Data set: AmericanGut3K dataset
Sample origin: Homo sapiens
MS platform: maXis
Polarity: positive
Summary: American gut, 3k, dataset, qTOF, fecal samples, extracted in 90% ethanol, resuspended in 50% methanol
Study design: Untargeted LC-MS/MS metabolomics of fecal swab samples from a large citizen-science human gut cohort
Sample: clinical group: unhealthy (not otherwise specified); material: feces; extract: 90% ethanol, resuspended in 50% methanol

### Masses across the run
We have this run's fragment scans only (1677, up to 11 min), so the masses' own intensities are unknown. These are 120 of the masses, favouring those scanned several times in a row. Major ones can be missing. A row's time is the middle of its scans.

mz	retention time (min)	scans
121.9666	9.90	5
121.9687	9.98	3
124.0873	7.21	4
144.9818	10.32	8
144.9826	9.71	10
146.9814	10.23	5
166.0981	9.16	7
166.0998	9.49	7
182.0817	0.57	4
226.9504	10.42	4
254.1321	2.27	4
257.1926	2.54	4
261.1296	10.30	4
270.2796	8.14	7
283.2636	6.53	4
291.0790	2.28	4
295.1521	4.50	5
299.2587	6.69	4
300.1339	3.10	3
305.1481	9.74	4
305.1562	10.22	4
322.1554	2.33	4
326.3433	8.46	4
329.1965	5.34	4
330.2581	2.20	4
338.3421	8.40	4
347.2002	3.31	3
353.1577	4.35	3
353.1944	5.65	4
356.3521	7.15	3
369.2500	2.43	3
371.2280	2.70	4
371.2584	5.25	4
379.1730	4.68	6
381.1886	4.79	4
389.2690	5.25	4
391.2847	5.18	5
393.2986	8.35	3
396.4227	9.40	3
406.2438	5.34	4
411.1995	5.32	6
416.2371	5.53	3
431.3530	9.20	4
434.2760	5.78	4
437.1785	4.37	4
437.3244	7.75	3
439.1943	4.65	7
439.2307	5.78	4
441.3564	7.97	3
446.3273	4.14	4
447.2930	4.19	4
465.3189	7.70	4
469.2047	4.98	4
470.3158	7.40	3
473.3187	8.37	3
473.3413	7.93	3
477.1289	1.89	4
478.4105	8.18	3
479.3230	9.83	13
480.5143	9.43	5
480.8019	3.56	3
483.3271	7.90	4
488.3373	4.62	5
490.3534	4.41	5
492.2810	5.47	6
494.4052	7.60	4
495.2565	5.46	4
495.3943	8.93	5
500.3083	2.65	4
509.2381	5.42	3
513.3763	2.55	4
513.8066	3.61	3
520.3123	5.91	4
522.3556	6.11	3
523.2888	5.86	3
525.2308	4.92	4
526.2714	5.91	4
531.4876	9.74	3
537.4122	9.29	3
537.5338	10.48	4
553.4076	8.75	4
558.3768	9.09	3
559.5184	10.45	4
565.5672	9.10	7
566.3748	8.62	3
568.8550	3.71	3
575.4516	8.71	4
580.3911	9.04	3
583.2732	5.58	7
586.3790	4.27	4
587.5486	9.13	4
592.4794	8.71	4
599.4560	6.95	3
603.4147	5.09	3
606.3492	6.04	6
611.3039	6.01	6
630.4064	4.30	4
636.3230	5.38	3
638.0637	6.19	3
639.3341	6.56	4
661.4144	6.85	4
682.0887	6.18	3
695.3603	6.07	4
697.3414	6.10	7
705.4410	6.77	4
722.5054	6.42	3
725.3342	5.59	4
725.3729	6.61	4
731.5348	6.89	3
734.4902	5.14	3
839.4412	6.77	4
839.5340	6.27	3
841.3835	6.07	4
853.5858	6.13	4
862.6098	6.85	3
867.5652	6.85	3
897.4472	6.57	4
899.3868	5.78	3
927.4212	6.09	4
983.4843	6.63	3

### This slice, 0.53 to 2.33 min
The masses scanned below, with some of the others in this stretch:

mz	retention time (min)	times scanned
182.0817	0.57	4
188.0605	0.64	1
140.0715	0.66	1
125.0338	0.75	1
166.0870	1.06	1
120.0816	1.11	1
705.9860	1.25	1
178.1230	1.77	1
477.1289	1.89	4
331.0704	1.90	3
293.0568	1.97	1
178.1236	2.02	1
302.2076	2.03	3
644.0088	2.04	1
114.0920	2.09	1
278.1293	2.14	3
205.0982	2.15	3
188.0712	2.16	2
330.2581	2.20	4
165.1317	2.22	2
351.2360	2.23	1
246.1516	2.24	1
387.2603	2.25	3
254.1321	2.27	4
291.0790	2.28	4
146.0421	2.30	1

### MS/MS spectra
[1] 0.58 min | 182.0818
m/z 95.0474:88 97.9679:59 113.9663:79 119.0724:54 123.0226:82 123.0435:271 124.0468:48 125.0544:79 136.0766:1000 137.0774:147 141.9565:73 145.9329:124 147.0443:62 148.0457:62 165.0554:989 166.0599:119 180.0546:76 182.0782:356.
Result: The ion is C9H12NO3+. This scan alone may not settle the call.

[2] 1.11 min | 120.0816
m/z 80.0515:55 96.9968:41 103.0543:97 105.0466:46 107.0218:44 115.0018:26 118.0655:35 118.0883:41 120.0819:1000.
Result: Tentative composition C8H10N+. This scan alone may not settle the call.

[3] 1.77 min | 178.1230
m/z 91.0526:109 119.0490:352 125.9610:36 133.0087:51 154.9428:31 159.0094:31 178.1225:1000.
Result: The ion is C11H16NO+. This scan alone may not settle the call. Confidence 0.97.
Assigned peaks:
  178.1225 C11H16NO+ precursor
  119.0490 C8H7O+ (loss of C3H9N)

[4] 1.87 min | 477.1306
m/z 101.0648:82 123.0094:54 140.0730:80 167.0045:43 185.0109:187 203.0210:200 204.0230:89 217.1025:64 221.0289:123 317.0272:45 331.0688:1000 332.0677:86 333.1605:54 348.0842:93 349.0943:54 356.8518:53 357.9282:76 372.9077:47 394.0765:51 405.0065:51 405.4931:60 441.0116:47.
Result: Likely metal adduct ion. This scan alone may not settle the call. Confidence 0.70.

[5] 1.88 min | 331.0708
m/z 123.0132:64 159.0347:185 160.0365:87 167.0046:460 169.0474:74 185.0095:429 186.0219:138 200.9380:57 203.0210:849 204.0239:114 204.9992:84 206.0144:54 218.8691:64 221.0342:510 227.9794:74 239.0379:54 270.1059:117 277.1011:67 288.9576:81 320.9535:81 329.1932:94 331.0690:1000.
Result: Likely metal adduct ion. Confidence 0.62.

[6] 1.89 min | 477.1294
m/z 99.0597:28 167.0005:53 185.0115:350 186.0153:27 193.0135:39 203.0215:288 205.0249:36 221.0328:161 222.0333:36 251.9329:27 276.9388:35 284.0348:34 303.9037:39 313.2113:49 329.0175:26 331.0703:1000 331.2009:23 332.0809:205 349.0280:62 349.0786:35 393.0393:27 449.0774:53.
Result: Likely metal adduct ion. This scan alone may not settle the call. Confidence 0.71.

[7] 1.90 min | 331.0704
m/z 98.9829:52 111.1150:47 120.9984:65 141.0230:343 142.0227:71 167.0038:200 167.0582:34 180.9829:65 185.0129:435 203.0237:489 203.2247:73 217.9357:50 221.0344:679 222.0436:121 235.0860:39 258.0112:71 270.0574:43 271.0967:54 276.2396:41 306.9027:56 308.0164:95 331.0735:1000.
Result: Likely metal adduct ion. Confidence 0.62.

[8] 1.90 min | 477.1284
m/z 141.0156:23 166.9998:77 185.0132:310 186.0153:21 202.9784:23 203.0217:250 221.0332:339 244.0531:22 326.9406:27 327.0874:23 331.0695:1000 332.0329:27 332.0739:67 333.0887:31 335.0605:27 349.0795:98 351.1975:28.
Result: Likely metal adduct ion. Confidence 0.73.

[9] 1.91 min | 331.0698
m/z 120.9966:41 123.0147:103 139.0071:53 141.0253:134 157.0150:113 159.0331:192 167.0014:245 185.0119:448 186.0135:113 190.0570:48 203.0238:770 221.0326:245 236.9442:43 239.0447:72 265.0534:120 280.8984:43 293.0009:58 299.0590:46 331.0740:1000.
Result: Likely metal adduct ion. Confidence 0.62.

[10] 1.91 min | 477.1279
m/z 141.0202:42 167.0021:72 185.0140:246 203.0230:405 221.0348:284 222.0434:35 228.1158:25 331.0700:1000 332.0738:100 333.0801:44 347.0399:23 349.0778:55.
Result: Likely metal adduct ion. Confidence 0.73.

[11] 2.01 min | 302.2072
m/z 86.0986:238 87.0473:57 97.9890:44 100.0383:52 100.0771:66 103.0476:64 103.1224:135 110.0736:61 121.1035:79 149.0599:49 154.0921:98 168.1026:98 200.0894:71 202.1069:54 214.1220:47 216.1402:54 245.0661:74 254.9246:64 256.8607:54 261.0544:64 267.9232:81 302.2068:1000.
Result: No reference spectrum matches. Formula: undetermined. By mass alone: 168.1026 C9H14NO2+, 103.1224 C5H15N2+, 100.0383 C4H6NO2+.

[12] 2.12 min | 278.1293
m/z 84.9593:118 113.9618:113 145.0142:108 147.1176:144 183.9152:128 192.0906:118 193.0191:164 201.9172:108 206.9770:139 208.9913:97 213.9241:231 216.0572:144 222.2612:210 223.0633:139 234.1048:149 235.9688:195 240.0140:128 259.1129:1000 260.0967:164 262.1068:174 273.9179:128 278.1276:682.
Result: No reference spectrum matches. Ranked ion formulas (unconfirmed): C15H21NO2P+, score 0.19.

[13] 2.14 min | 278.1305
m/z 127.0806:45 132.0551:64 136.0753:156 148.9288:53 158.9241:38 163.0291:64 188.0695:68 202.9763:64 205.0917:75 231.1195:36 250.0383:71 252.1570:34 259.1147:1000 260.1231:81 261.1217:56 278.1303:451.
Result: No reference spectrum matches. Ranked ion formulas (unconfirmed): C14H20N3OS+, score 0.25. By mass alone: 132.0551 C7H6N3+.

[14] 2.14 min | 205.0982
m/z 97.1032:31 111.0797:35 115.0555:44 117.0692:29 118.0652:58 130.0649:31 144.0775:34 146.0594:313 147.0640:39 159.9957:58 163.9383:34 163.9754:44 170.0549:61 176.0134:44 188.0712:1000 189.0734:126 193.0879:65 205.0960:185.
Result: Likely Tryptophan, NC(Cc1c[nH]c2ccccc12)C(=O)O (C11H12N2O2, [M+H]+). This scan alone may not settle the call. Confidence 0.70.
Assigned peaks:
  205.0960 C11H13N2O2+ precursor
  188.0712 C11H10NO2+ (loss of NH3)
  146.0594 C9H8NO+ (loss of C2H5NO)
  118.0652 C8H8N+ (*c1c[nH]c2ccccc12)
Ranked candidates for C11H12N2O2 [M+H]+:
  0.70 Tryptophan, NC(Cc1c[nH]c2ccccc12)C(=O)O
  0.30 none of these

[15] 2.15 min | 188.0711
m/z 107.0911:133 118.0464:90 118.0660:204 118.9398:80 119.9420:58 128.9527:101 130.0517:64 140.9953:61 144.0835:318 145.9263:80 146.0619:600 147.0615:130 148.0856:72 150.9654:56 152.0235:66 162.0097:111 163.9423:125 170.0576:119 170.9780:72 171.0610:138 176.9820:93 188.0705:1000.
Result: Appears at about the same time as scan 14, and the two masses fit one molecule, C11H12N2O2, as [M+H]+ there and [M+H-NH3]+ here. That would make the ion C11H10NO2+.

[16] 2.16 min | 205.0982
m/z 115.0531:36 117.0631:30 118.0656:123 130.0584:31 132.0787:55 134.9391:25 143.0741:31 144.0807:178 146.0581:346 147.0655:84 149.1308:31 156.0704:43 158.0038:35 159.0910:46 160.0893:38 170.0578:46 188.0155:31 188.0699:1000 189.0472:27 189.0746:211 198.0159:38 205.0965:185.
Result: [M+H]+, C11H12N2O2, NC(Cc1c[nH]c2ccccc12)C(=O)O, Tryptophan [level 2] The spectrum does not separate it from O=C(O)CNCc1c[nH]c2ccccc12.
Assigned peaks:
  205.0965 C11H13N2O2+ precursor
  188.0699 C11H10NO2+ (loss of NH3)
  159.0910 C10H11N2+ (loss of CH2O2)
  144.0807 C10H10N+ (loss of CH3NO2)
  118.0656 C8H8N+ (loss of C3H5NO2)
  115.0531 C9H7+ (loss of C2H6N2O2)

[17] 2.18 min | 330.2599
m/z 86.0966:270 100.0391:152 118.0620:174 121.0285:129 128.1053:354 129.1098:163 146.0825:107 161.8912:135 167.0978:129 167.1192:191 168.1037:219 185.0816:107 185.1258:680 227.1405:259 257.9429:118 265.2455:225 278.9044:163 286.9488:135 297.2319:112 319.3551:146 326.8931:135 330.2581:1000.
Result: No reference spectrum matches. Formula: undetermined. By mass alone: 100.0391 C4H6NO2+, 86.0966 C5H12N+. Commonly read as 86.0966 (leucine or isoleucine immonium), though other structures fit.

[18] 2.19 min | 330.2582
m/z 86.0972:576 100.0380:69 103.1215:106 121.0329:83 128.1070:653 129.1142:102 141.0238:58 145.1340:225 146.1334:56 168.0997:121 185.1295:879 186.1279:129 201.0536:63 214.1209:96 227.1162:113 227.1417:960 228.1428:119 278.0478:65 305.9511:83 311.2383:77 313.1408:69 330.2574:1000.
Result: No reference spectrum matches. Formula: undetermined. By mass alone: 145.1340 C7H17N2O+, 128.1070 C7H14NO+, 86.0972 C5H12N+. Commonly read as 86.0972 (leucine or isoleucine immonium), though other structures fit.

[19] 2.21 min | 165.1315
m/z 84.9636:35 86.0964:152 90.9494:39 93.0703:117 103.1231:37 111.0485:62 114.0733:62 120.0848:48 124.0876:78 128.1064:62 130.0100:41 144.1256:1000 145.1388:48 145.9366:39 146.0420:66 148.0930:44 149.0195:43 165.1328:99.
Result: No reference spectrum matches. Formula: undetermined.

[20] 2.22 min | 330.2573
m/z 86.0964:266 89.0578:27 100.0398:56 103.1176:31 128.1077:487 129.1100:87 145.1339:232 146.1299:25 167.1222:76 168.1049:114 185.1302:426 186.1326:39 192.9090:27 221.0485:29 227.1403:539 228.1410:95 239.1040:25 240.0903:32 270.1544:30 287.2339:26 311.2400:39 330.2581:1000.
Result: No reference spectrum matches. Formula: undetermined. By mass alone: 145.1339 C7H17N2O+, 128.1077 C7H14NO+, 100.0398 C4H6NO2+, 86.0964 C5H12N+. Commonly read as 86.0964 (leucine or isoleucine immonium), though other structures fit.

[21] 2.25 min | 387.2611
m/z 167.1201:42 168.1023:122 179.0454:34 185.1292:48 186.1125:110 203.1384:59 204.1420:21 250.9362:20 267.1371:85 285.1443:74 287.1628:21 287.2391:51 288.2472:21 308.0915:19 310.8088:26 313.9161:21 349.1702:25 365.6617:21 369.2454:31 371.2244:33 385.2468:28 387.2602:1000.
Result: Tentative composition C18H35N4O5+.

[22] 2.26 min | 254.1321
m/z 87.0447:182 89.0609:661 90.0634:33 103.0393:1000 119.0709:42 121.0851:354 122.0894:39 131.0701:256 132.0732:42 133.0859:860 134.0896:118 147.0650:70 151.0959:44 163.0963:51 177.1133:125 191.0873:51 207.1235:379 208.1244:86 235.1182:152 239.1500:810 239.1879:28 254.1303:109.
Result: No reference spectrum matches. Formula: undetermined. By mass alone: 121.0851 C5H13O3+.

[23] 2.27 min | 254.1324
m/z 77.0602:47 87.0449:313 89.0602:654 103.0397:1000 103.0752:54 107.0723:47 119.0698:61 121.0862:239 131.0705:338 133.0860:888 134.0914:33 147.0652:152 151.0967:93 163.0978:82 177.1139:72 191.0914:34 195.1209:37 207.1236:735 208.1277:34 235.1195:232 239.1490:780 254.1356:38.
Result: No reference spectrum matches. Formula: undetermined. By mass alone: 119.0698 C5H11O3+.

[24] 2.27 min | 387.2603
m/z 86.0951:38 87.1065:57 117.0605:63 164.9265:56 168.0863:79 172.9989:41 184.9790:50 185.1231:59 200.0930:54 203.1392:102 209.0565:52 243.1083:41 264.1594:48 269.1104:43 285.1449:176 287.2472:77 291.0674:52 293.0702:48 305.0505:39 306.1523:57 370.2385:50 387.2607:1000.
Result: Tentative composition C18H35N4O5+.

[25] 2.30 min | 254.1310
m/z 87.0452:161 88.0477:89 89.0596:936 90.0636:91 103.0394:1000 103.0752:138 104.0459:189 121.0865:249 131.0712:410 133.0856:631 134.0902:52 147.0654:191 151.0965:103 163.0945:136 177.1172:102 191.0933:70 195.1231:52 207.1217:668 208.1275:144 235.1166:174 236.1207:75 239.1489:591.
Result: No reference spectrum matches. Formula: undetermined.

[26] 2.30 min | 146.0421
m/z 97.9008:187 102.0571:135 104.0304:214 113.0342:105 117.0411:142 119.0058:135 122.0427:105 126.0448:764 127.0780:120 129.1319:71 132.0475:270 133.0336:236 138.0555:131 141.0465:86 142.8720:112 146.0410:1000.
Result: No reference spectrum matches. Formula: undetermined. Neutral losses: C2H2O to 104.0304.

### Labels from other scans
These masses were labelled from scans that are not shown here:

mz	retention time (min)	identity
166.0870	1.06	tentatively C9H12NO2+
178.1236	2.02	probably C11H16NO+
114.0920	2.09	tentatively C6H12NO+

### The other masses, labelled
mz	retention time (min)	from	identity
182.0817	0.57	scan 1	probably C9H12NO3+
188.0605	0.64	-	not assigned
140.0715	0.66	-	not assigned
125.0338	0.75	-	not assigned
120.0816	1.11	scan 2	tentatively C8H10N+
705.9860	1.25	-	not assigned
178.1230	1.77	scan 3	probably C11H16NO+
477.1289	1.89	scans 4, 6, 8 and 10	probably a metal adduct ion
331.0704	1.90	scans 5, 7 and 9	probably a metal adduct ion
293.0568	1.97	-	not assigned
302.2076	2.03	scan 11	not assigned
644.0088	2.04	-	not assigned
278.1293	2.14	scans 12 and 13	not assigned
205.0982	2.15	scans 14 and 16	likely Tryptophan, C11H12N2O2 [M+H]+
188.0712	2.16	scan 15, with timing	probably [M+H-NH3]+ of the molecule that gives 205.0982 (likely Tryptophan)
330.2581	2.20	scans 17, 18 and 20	not assigned
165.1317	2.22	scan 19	not assigned
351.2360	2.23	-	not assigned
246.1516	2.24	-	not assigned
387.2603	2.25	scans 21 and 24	tentatively C18H35N4O5+
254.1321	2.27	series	probably a PEG-type polymer or detergent, one of a series 44.026 Da apart in neutral mass
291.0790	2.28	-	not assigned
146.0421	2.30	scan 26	not assigned

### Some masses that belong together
- At 2.15 min, 2 masses probably come from one molecule, likely Tryptophan (C11H12N2O2): 205.0982 [M+H]+ and 188.0712 [M+H-NH3]+.